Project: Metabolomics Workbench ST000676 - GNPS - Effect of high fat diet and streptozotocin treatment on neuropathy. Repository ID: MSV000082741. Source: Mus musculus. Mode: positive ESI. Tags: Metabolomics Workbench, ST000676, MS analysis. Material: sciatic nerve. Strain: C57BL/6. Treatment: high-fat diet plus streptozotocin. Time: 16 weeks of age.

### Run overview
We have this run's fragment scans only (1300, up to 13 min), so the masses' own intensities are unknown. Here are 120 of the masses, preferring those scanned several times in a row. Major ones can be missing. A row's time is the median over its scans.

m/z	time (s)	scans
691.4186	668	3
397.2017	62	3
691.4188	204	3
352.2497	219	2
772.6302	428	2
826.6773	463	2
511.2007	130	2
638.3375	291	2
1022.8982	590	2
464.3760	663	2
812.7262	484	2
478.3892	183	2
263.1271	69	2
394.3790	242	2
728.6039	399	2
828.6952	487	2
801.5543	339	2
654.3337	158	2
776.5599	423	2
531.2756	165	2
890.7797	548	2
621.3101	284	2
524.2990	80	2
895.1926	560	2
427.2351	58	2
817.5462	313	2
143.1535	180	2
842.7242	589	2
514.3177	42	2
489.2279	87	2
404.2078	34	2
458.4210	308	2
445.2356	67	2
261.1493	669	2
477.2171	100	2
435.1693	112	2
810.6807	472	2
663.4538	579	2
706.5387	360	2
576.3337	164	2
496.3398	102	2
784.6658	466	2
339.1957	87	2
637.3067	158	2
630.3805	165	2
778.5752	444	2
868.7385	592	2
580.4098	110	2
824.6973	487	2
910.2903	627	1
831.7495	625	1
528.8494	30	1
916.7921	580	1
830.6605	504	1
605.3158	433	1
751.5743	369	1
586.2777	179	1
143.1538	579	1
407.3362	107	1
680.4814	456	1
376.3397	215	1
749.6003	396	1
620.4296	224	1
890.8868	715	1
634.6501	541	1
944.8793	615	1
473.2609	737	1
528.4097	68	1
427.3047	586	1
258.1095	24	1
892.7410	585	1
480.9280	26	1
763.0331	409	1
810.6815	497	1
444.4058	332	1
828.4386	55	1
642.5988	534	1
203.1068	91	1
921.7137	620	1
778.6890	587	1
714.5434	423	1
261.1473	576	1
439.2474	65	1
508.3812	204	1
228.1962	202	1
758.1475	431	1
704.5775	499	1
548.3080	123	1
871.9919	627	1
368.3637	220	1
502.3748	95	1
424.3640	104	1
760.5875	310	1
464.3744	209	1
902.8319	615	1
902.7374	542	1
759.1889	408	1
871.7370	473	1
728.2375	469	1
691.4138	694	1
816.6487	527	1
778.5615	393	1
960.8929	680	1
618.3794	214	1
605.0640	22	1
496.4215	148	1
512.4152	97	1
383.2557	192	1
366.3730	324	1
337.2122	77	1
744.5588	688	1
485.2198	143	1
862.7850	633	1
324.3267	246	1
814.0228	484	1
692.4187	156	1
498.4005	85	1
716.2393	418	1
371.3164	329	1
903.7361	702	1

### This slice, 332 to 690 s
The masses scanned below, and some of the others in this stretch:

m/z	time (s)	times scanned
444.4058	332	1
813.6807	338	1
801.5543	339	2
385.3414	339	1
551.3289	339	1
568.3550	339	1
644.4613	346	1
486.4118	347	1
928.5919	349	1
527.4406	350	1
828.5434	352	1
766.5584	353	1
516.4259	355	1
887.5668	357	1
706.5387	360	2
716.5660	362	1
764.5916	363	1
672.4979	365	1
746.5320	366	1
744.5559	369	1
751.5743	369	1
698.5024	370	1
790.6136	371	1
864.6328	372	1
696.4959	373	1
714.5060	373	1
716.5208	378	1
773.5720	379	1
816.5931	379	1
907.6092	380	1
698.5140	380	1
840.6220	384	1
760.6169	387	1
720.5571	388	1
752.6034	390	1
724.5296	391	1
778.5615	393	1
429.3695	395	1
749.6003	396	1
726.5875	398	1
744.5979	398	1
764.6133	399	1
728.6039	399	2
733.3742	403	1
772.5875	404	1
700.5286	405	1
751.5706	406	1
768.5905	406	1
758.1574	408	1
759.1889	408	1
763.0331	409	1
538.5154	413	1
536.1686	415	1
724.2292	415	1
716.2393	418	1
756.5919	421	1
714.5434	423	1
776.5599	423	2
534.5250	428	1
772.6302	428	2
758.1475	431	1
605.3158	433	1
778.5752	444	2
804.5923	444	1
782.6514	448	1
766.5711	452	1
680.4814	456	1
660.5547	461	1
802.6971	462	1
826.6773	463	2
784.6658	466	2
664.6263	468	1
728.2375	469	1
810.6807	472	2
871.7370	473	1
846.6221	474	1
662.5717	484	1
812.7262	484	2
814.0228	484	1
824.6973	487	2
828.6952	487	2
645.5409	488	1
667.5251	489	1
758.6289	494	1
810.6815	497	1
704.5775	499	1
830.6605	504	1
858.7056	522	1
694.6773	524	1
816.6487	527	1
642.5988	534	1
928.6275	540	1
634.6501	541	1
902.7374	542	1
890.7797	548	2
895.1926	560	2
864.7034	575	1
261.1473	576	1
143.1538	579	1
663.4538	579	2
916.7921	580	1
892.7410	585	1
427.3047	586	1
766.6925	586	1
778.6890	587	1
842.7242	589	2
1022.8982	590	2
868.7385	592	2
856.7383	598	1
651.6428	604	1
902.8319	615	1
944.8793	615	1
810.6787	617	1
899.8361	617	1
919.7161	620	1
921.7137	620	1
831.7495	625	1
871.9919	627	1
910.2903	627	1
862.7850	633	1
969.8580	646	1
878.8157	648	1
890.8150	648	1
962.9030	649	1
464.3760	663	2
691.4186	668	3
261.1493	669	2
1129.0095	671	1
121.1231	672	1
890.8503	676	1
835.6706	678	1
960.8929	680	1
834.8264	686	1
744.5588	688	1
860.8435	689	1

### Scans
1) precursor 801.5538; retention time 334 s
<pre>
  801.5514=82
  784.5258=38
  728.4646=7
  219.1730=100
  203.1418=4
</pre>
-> [M+NH4]+ of C48H69N3O6; best candidate, uncertain: Irganox 3114, CC(C)(C)c1cc(Cn2c(=O)n(Cc3cc(C(C)(C)C)c(O)c(C(C)(C)C)c3)c(=O)n(Cc3cc(C(C)(C)C)c(O)c(C(C)(C)C)c3)c2=O)cc(C(C)(C)C)c1O. Class: Benzene and substituted derivatives.
Possible structures for C48H69N3O6 [M+NH4]+ (probability): 0.66 Irganox 3114, CC(C)(C)c1cc(Cn2c(=O)n(Cc3cc(C(C)(C)C)c(O)c(C(C)(C)C)c3)c(=O)n(Cc3cc(C(C)(C)C)c(O)c(C(C)(C)C)c3)c2=O)cc(C(C)(C)C)c1O; 0.34 not listed
Fragment ions: 219.1730 = C15H23O+; 728.4646 = C44H62N3O6+ (loss of C4H11N); 784.5258 = C48H70N3O6+ (loss of NH3); 801.5514 = C48H73N4O6+ (precursor)

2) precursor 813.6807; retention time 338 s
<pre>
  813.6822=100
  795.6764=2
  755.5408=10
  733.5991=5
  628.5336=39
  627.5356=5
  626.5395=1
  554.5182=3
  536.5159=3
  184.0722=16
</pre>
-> Ion formula probably C47H94N2O6P+. This scan alone may not settle the call.

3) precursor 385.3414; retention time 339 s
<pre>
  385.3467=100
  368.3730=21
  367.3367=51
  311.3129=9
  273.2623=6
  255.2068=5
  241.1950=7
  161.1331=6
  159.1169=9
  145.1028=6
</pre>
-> Low-mass fragments fit 161.1331 C12H17+, 159.1169 C12H15+.

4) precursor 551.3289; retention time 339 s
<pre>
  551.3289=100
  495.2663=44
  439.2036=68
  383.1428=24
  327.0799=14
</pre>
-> [M+H]+ of C34H47O4P; best candidate, uncertain: bis(2,4-ditert-butylphenyl) phenyl phosphate, CC(C)(C)c1ccc(OP(=O)(Oc2ccccc2)Oc2ccc(C(C)(C)C)cc2C(C)(C)C)c(C(C)(C)C)c1. Class: Organic phosphoric acids and derivatives.
Possible structures for C34H47O4P [M+H]+ (probability): 0.55 bis(2,4-ditert-butylphenyl) phenyl phosphate, CC(C)(C)c1ccc(OP(=O)(Oc2ccccc2)Oc2ccc(C(C)(C)C)cc2C(C)(C)C)c(C(C)(C)C)c1; 0.45 not listed
Fragment ions: 327.0799 = C18H16O4P+; 383.1428 = C22H24O4P+; 439.2036 = C26H32O4P+; 495.2663 = C30H40O4P+ (loss of C4H8); 551.3289 = C34H48O4P+ (precursor)

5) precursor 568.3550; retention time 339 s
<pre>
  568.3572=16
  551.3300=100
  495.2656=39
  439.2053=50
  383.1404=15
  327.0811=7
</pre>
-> Appears at about the same time as scan 4, and the two masses fit one molecule, C34H47O4P, as [M+H]+ there and [M+NH4]+ here. That would make the ion C34H51NO4P+.
Possible structures for C34H47O4P [M+NH4]+ (probability): 0.22 bis(2,4-ditert-butylphenyl) phenyl phosphate, CC(C)(C)c1ccc(OP(=O)(Oc2ccccc2)Oc2ccc(C(C)(C)C)cc2C(C)(C)C)c(C(C)(C)C)c1; 0.12 CC(C)(C)c1ccc(OP(=O)(Oc2ccc(C(C)(C)C)cc2)Oc2ccc(C(C)(C)C)cc2C(C)(C)C)cc1 (in silico); 0.66 not listed
Fragment ions: 383.1404 = C22H24O4P+; 439.2053 = C26H32O4P+; 495.2656 = C30H40O4P+ (loss of C4H11N); 551.3300 = C34H48O4P+ (loss of NH3); 568.3572 = C34H51NO4P+ (precursor)

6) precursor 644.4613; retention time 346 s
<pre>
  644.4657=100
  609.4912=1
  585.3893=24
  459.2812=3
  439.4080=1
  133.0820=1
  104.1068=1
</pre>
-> Neutral losses: C3H9N to 585.3893. Low-mass fragments fit 104.1068 C5H14NO+.

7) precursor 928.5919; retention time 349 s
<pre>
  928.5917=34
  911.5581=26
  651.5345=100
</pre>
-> Tentatively the lipid PI 40:6 (C49H83O13P, [M+NH4]+).
Fragment ions: 911.5581 = C49H84O13P+ (loss of NH3); 928.5917 = C49H87NO13P+ (precursor)

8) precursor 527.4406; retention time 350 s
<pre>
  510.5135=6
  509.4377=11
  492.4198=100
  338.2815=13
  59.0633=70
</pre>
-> Ion formula C30H59N2O5+; adduct and structure open. This ion alone may not settle the call.

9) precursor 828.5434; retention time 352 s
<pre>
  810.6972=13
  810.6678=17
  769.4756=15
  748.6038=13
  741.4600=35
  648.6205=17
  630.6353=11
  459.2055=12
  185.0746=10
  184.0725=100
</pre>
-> Ion formula probably C46H78NNaO8P+. What was isolated is the M+2 isotope of that ion.

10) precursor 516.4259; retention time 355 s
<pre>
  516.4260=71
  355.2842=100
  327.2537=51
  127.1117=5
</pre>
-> Ion C29H58NO6+, likely [M+NH4]+ of C29H54O6; structure open. Class: Glycerolipids.
Fragment ions: 127.1117 = C8H15O+; 327.2537 = C19H35O4+; 355.2842 = C21H39O4+; 516.4260 = C29H58NO6+ (precursor)

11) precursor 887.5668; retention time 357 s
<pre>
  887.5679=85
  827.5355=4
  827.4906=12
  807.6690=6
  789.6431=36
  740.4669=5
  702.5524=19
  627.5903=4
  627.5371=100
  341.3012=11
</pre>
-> Tentatively the lipid PI 38:4 (C47H83O13P, [M+H]+).
Fragment ions: 627.5371 = C41H71O4+; 887.5679 = C47H84O13P+ (precursor)

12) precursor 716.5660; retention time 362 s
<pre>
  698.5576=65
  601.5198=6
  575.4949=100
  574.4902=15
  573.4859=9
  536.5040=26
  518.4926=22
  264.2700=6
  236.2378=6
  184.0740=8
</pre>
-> Ion formula C40H78NO9+; adduct and structure open.

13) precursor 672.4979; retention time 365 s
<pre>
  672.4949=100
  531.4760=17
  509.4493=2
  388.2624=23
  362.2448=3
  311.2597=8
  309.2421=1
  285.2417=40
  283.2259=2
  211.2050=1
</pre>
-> Tentatively the lipid PE O-32:3 (C37H70NO7P, [M+H]+).
Fragment ions: 283.2259 = C17H31O3+; 285.2417 = C17H33O3+; 388.2624 = C20H39NO4P+; 531.4760 = C35H63O3+; 672.4949 = C37H71NO7P+ (precursor)

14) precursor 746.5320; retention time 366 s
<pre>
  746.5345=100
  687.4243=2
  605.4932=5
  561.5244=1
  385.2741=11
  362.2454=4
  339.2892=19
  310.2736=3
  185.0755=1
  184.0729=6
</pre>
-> Tentatively the lipid PS O-34:2 (C40H76NO9P, [M+H]+).
Fragment ions: 184.0729 = C5H15NO4P+; 310.2736 = C19H36NO2+; 339.2892 = C21H39O3+; 385.2741 = C25H37O3+; 561.5244 = C37H69O3+; 746.5345 = C40H77NO9P+ (precursor)

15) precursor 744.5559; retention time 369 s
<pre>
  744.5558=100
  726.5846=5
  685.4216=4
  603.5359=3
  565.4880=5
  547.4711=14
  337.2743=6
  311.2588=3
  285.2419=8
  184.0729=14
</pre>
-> Ion formula probably C41H79NO8P+. This scan alone may not settle the call.
Fragment ions: 184.0729 = C5H15NO4P+; 285.2419 = C17H33O3+; 311.2588 = C19H35O3+; 337.2743 = C21H37O3+; 547.4711 = C35H63O4+; 603.5359 = C39H71O4+; 744.5558 = C41H79NO8P+ (precursor)

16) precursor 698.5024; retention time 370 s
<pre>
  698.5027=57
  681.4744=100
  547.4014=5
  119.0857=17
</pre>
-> Ion formula probably C39H71NO7P+. What was isolated is the M+2 isotope of that ion.

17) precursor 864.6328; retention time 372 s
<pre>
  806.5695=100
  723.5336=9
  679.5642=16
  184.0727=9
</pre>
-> Ion formula probably C46H88NO13+. What was isolated is the M+2 isotope of that ion.

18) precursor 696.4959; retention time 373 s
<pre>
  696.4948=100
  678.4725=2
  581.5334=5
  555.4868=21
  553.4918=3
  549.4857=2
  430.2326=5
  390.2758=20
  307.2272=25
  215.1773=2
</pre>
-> Ion formula probably C39H71NO7P+. Class: Glycerophospholipids.
Fragment ions: 307.2272 = C19H31O3+; 390.2758 = C20H41NO4P+; 430.2326 = C21H37NO6P+; 549.4857 = C35H65O4+; 555.4868 = C34H68O3P+; 696.4948 = C39H71NO7P+ (precursor)

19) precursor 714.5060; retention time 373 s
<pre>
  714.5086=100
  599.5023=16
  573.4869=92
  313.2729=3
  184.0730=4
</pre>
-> Level 3: PE 34:3 | C39H72NO8P | [M+H]+.
Fragment ions: 573.4869 = C37H65O4+; 714.5086 = C39H73NO8P+ (precursor)

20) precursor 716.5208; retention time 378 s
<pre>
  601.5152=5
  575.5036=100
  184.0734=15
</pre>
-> Ion formula C39H75NO8P+; adduct and structure open. Class: Glycerophospholipids.
Fragment ions: 184.0734 = C5H15NO4P+; 575.5036 = C37H67O4+

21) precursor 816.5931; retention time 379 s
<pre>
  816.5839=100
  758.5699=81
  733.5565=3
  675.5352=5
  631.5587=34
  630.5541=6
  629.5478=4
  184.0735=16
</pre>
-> Ion formula probably C48H83NO7P+. This scan alone may not settle the call.

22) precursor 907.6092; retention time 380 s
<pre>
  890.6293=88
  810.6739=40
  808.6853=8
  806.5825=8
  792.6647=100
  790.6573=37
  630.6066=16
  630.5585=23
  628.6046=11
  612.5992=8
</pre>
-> Ion formula probably C47H89NO13P+. What was isolated is the M+1 isotope of that ion.

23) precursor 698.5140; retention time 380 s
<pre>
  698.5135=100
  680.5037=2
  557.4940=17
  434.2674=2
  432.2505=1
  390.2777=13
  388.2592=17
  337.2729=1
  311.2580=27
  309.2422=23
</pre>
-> Tentatively the lipid PE O-34:4 (C39H72NO7P, [M+H]+).
Fragment ions: 309.2422 = C19H33O3+; 311.2580 = C19H35O3+; 388.2592 = C20H39NO4P+; 390.2777 = C20H41NO4P+; 432.2505 = C21H39NO6P+; 434.2674 = C21H41NO6P+; 557.4940 = C37H65O3+; 680.5037 = C39H71NO6P+ (loss of H2O); 698.5135 = C39H73NO7P+ (precursor)

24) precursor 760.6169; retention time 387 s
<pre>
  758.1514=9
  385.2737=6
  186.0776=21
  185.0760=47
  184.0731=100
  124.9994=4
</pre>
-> Ion formula probably C43H87NO7P+. This scan alone may not settle the call.
Fragment ions: 184.0731 = C5H15NO4P+; 385.2737 = C25H37O3+

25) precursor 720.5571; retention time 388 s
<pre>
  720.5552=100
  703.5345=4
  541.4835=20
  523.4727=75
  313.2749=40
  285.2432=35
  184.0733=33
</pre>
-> Ion formula probably C39H79NO8P+. This scan alone may not settle the call.
Fragment ions: 184.0733 = C5H15NO4P+; 285.2432 = C17H33O3+; 313.2749 = C19H37O3+; 523.4727 = C33H63O4+; 541.4835 = C33H65O5+; 720.5552 = C39H79NO8P+ (precursor)

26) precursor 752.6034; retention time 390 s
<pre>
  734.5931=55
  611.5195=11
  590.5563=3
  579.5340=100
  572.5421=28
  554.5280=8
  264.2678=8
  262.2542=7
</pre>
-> Ion C44H82NO8+, likely [M+H]+ of C44H81NO8; structure open. Class: Sphingolipids.
Fragment ions: 262.2542 = C18H32N+; 264.2678 = C18H34N+; 554.5280 = C38H68NO+; 572.5421 = C38H70NO2+; 579.5340 = C37H71O4+; 611.5195 = C37H71O6+; 734.5931 = C44H80NO7+ (loss of H2O)

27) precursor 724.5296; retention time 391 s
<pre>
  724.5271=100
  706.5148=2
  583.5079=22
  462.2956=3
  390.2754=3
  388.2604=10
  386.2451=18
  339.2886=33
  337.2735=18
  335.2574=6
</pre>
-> Tentatively the lipid PE O-36:5 (C41H74NO7P, [M+H]+).
Fragment ions: 335.2574 = C21H35O3+; 337.2735 = C21H37O3+; 339.2886 = C21H39O3+; 390.2754 = C20H41NO4P+; 462.2956 = C23H45NO6P+; 583.5079 = C39H67O3+; 706.5148 = C41H73NO6P+ (loss of H2O); 724.5271 = C41H75NO7P+ (precursor)

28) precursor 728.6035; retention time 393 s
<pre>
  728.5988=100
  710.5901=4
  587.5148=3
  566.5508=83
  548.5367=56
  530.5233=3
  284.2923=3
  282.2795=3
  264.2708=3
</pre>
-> [M+H]+ of HexCer 36:1;O2, C42H81NO8.
Fragment ions: 548.5367 = C36H70NO2+; 566.5508 = C36H72NO3+; 710.5901 = C42H80NO7+ (loss of H2O); 728.5988 = C42H82NO8+ (precursor)

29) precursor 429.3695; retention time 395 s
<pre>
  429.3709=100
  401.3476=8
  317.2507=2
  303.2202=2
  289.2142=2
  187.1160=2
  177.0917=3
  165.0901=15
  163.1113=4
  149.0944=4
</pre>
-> Ion formula probably C29H49O2+. This scan alone may not settle the call.
Fragment ions: 163.1113 = C11H15O+; 165.0901 = C10H13O2+; 177.0917 = C11H13O2+; 289.2142 = C19H29O2+; 429.3709 = C29H49O2+ (precursor)

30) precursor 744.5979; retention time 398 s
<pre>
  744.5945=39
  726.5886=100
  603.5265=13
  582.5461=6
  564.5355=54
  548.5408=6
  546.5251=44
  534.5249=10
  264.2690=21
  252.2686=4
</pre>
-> Tentatively the lipid HexCer 36:1;O3 (C42H81NO9, [M+H]+).
Fragment ions: 252.2686 = C17H34N+; 264.2690 = C18H34N+; 534.5249 = C35H68NO2+; 546.5251 = C36H68NO2+; 548.5408 = C36H70NO2+; 564.5355 = C36H70NO3+; 582.5461 = C36H72NO4+; 726.5886 = C42H80NO8+ (loss of H2O); 744.5945 = C42H82NO9+ (precursor)

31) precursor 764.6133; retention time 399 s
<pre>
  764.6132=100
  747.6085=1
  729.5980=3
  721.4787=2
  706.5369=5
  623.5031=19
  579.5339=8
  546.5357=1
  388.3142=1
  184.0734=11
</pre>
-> Tentatively the lipid PC O-34:0;O (C42H86NO8P, [M+H]+).
Fragment ions: 184.0734 = C5H15NO4P+; 579.5339 = C37H71O4+; 623.5031 = C34H72O7P+; 706.5369 = C38H77NO8P+ (loss of C4H10); 764.6132 = C42H87NO8P+ (precursor)

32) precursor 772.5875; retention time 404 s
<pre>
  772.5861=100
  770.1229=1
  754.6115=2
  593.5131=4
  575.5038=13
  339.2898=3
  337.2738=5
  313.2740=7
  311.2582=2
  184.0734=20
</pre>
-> Ion formula probably C43H83NO8P+. This scan alone may not settle the call.
Fragment ions: 184.0734 = C5H15NO4P+; 311.2582 = C19H35O3+; 313.2740 = C19H37O3+; 337.2738 = C21H37O3+; 339.2898 = C21H39O3+; 575.5038 = C37H67O4+; 593.5131 = C37H69O5+; 772.5861 = C43H83NO8P+ (precursor)

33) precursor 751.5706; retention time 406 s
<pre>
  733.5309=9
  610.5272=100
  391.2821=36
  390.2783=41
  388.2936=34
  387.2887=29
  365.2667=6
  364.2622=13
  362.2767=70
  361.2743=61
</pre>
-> Ion formula probably C40H81NO9P+. What was isolated is the M+1 isotope of that ion.

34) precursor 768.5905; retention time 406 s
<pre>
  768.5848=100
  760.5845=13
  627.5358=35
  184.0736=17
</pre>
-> Ion C44H83NO7P+, likely [M+H]+ of C44H82NO7P; structure open.
Fragment ions: 184.0736 = C5H15NO4P+; 627.5358 = C41H71O4+; 768.5848 = C44H83NO7P+ (precursor)

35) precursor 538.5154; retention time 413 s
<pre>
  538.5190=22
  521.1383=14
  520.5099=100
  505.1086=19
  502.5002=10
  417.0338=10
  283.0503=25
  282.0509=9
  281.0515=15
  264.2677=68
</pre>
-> Tentatively the lipid Cer 34:1;O2 (C34H67NO3, [M+H]+).
Fragment ions: 264.2677 = C18H34N+; 502.5002 = C34H64NO+ (loss of 2 H2O); 520.5099 = C34H66NO2+ (loss of H2O); 538.5190 = C34H68NO3+ (precursor)

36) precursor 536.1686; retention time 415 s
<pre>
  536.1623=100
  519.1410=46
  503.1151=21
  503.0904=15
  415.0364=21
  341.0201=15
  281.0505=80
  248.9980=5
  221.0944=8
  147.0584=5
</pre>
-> Reads as siloxane background ion.

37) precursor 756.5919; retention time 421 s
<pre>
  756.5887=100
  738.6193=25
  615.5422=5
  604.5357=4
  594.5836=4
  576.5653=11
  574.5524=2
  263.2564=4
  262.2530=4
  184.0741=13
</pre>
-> Level 4: C43H83NO7P+.
Fragment ions: 184.0741 = C5H15NO4P+; 262.2530 = C18H32N+; 574.5524 = C38H72NO2+; 594.5836 = C38H76NO3+; 756.5887 = C43H83NO7P+ (precursor)

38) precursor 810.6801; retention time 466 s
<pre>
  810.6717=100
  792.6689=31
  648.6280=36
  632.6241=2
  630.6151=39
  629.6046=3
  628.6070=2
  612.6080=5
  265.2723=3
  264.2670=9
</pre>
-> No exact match. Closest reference: HexCer 42:1;O4 ([M+H]+ 844.6872), shifted by -34.0055 (-H2O2). Formula C48H91NO8, [M+H]+. The scaffold is a hypothesis.
Fragment ions: 264.2670 = C18H34N+; 612.6080 = C42H78NO+; 630.6151 = C42H80NO2+; 648.6280 = C42H82NO3+; 792.6689 = C48H90NO7+ (loss of H2O); 810.6717 = C48H92NO8+ (precursor)

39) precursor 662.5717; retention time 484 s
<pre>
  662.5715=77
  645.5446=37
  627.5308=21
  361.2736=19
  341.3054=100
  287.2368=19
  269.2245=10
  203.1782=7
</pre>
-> diacylglycerol; DG 18:0_20:4; C41H72O5; [M+NH4]+.
Fragment ions: 203.1782 = C15H23+; 269.2245 = C20H29+; 287.2368 = C20H31O+; 341.3054 = C21H41O3+; 361.2736 = C23H37O3+; 627.5308 = C41H71O4+ (loss of H2O + NH3); 645.5446 = C41H73O5+ (loss of NH3); 662.5715 = C41H76NO5+ (precursor)

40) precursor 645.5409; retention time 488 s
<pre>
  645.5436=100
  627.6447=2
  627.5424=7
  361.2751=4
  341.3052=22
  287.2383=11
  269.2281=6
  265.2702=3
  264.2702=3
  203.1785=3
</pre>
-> Elutes with scan 39, and the two masses fit one molecule, C41H72O5, as [M+NH4]+ there and [M+H]+ here. The ion is then C41H73O5+.
Fragment ions: 203.1785 = C15H23+; 287.2383 = C20H31O+; 341.3052 = C21H41O3+; 361.2751 = C23H37O3+; 645.5436 = C41H73O5+ (precursor)

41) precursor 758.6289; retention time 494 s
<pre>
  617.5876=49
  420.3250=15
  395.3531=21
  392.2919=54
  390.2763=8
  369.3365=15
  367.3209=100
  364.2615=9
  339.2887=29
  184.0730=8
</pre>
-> Candidate ion formulas, none certain: C47H84NO6+ 0.51. The first would be C47H80O6 as [M+NH4]+. Assuming C47H84NO6+: fragments: 617.5876 C41H77O3+, 395.3531 C25H47O3+, 369.3365 C23H45O3+, 367.3209 C23H43O3+, 364.2615 C25H34NO+, 339.2887 C21H39O3+.

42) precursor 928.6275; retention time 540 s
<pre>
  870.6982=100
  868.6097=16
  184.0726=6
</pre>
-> Ion formula probably C48H92NNaO12P+. This ion alone may not settle the call. Some main peaks are unassigned, so the spectrum may be mixed.

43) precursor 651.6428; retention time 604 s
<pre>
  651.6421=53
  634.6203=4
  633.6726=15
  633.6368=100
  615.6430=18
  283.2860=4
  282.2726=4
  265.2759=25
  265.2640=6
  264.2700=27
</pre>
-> Candidate ion formulas, none certain: C46H83O+ 0.42.

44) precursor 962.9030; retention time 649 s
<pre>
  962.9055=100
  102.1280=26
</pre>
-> Ion formula probably C61H118NO6+. What was isolated is the M+2 isotope of that ion.

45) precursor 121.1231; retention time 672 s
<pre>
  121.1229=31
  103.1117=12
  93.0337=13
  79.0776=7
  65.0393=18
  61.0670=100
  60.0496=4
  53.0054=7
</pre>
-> Ion formula probably C6H17O2+.

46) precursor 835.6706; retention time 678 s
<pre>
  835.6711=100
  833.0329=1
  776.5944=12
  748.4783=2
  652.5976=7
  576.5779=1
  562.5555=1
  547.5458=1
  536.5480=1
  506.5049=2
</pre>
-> Probably SM 44:5;O2, C49H92N2O6P, as [M]+.
Fragment ions: 547.5458 = C37H71O2+; 562.5555 = C37H72NO2+; 776.5944 = C46H83NO6P+ (loss of C3H9N); 835.6711 = C49H92N2O6P+ (precursor)

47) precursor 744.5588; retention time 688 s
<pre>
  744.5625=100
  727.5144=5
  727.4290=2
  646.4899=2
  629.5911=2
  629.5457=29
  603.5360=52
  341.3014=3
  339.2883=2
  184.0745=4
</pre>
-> Neutral losses: C2H8NO4P to 603.5360. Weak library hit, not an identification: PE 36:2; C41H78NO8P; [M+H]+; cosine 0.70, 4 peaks.

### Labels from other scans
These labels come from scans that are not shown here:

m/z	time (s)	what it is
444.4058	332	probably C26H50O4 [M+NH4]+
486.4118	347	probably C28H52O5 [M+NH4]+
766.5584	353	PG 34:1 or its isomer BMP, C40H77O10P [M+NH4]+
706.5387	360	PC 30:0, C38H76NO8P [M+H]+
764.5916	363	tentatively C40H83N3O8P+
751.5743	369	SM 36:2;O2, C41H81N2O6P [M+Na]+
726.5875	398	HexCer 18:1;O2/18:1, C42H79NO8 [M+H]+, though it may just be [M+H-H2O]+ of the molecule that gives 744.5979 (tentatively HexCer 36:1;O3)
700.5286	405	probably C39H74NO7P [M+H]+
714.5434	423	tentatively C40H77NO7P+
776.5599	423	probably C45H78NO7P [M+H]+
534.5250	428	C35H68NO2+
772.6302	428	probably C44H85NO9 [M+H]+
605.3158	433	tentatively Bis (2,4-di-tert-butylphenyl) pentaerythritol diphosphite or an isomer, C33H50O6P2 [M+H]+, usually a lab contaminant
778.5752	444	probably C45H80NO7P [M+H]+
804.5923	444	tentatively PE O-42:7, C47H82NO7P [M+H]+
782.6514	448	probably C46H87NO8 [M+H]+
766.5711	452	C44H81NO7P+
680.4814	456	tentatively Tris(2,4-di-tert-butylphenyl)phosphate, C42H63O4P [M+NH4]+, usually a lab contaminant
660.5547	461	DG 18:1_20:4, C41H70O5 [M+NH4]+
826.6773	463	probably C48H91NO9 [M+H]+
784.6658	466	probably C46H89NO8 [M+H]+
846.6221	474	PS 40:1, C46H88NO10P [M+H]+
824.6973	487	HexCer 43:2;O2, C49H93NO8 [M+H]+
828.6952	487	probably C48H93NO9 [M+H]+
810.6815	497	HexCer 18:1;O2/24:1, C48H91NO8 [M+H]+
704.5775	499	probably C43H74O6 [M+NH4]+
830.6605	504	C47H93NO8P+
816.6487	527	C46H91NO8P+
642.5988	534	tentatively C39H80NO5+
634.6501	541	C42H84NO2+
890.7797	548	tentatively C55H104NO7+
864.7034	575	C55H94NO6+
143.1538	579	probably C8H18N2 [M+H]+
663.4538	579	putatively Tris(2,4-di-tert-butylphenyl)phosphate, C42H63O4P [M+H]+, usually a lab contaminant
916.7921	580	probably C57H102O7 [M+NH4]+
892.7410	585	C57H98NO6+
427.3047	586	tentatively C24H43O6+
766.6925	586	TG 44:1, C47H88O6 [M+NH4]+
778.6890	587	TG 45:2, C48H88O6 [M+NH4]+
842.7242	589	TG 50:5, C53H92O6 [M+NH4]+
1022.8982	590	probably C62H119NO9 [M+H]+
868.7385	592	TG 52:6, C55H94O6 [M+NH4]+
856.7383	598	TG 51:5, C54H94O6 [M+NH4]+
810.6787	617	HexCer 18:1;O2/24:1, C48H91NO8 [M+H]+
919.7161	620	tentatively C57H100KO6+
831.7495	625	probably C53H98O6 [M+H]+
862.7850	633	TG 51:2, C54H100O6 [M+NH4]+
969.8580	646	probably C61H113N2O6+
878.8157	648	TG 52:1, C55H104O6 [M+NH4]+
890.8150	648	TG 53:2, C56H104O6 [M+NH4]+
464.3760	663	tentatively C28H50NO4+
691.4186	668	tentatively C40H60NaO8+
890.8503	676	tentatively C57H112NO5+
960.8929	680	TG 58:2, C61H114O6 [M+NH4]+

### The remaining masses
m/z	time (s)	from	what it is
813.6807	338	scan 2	tentatively C47H94N2O6P+
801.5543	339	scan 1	tentatively Irganox 3114, C48H69N3O6 [M+NH4]+, usually a lab contaminant
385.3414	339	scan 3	unassigned
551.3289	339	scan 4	tentatively bis(2,4-ditert-butylphenyl) phenyl phosphate, C34H47O4P [M+H]+, usually a lab contaminant
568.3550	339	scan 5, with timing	probably [M+NH4]+ of the molecule that gives 551.3289 (tentatively bis(2,4-ditert-butylphenyl) phenyl phosphate), usually a lab contaminant
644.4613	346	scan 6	unassigned
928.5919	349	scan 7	tentatively PI 40:6, C49H83O13P [M+NH4]+
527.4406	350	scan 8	probably C30H59N2O5+
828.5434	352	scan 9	perhaps an isotope peak of C46H78NNaO8P+
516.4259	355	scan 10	probably C29H54O6 [M+NH4]+
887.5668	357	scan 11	tentatively PI 38:4, C47H83O13P [M+H]+
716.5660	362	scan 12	probably C40H78NO9+
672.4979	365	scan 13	tentatively PE O-32:3, C37H70NO7P [M+H]+
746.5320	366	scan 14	tentatively PS O-34:2, C40H76NO9P [M+H]+
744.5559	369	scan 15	tentatively C41H79NO8P+
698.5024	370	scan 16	perhaps an isotope peak of C39H71NO7P+
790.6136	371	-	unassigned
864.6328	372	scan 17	perhaps an isotope peak of C46H88NO13+
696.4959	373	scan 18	tentatively C39H71NO7P+
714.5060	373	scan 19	PE 34:3, C39H72NO8P [M+H]+
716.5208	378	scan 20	C39H75NO8P+
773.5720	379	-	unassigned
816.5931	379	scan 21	tentatively C48H83NO7P+
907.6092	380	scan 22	perhaps an isotope peak of C47H89NO13P+
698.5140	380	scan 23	tentatively PE O-34:4, C39H72NO7P [M+H]+
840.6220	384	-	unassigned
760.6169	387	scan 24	tentatively C43H87NO7P+
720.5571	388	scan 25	tentatively C39H79NO8P+
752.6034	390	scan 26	probably C44H81NO8 [M+H]+
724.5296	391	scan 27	tentatively PE O-36:5, C41H74NO7P [M+H]+
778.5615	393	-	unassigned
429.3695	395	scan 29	tentatively C29H49O2+
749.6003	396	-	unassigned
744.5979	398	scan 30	tentatively HexCer 36:1;O3, C42H81NO9 [M+H]+
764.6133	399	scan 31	tentatively PC O-34:0;O, C42H86NO8P [M+H]+
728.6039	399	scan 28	HexCer 36:1;O2, C42H81NO8 [M+H]+
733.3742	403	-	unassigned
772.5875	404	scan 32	tentatively C43H83NO8P+
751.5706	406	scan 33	perhaps an isotope peak of C40H81NO9P+
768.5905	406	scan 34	probably C44H82NO7P [M+H]+
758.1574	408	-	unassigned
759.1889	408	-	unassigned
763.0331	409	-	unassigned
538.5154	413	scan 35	tentatively Cer 34:1;O2, C34H67NO3 [M+H]+
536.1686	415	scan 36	probably a siloxane background ion
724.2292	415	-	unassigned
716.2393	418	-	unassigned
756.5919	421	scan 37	C43H83NO7P+
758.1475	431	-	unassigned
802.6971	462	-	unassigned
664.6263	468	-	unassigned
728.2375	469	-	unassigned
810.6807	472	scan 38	probably C48H91NO8 [M+H]+
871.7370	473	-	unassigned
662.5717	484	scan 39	DG 18:0_20:4, C41H72O5 [M+NH4]+
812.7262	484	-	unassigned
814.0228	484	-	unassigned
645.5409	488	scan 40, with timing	probably [M+H]+ of the molecule that gives 662.5717 (DG 18:0_20:4)
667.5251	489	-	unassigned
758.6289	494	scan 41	unassigned
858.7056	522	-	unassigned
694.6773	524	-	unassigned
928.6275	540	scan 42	tentatively C48H92NNaO12P+ (the spectrum may be mixed)
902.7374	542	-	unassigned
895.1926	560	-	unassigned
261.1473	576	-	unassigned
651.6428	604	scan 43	unassigned
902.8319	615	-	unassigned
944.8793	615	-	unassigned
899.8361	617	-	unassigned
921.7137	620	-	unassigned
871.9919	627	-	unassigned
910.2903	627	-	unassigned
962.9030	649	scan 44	perhaps an isotope peak of C61H118NO6+
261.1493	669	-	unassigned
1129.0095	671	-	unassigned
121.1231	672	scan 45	tentatively C6H17O2+
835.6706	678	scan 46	likely SM 44:5;O2, C49H92N2O6P [M]+
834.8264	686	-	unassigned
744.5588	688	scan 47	unassigned
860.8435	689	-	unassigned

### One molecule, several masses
- At 339 s, 2 masses probably come from one molecule, tentatively bis(2,4-ditert-butylphenyl) phenyl phosphate (C34H47O4P), usually a lab contaminant: 551.3289 [M+H]+ and 568.3550 [M+NH4]+.
- At 484 s, 2 masses probably come from one molecule, DG 18:0_20:4 (C41H72O5): 662.5717 [M+NH4]+ and 645.5409 [M+H]+.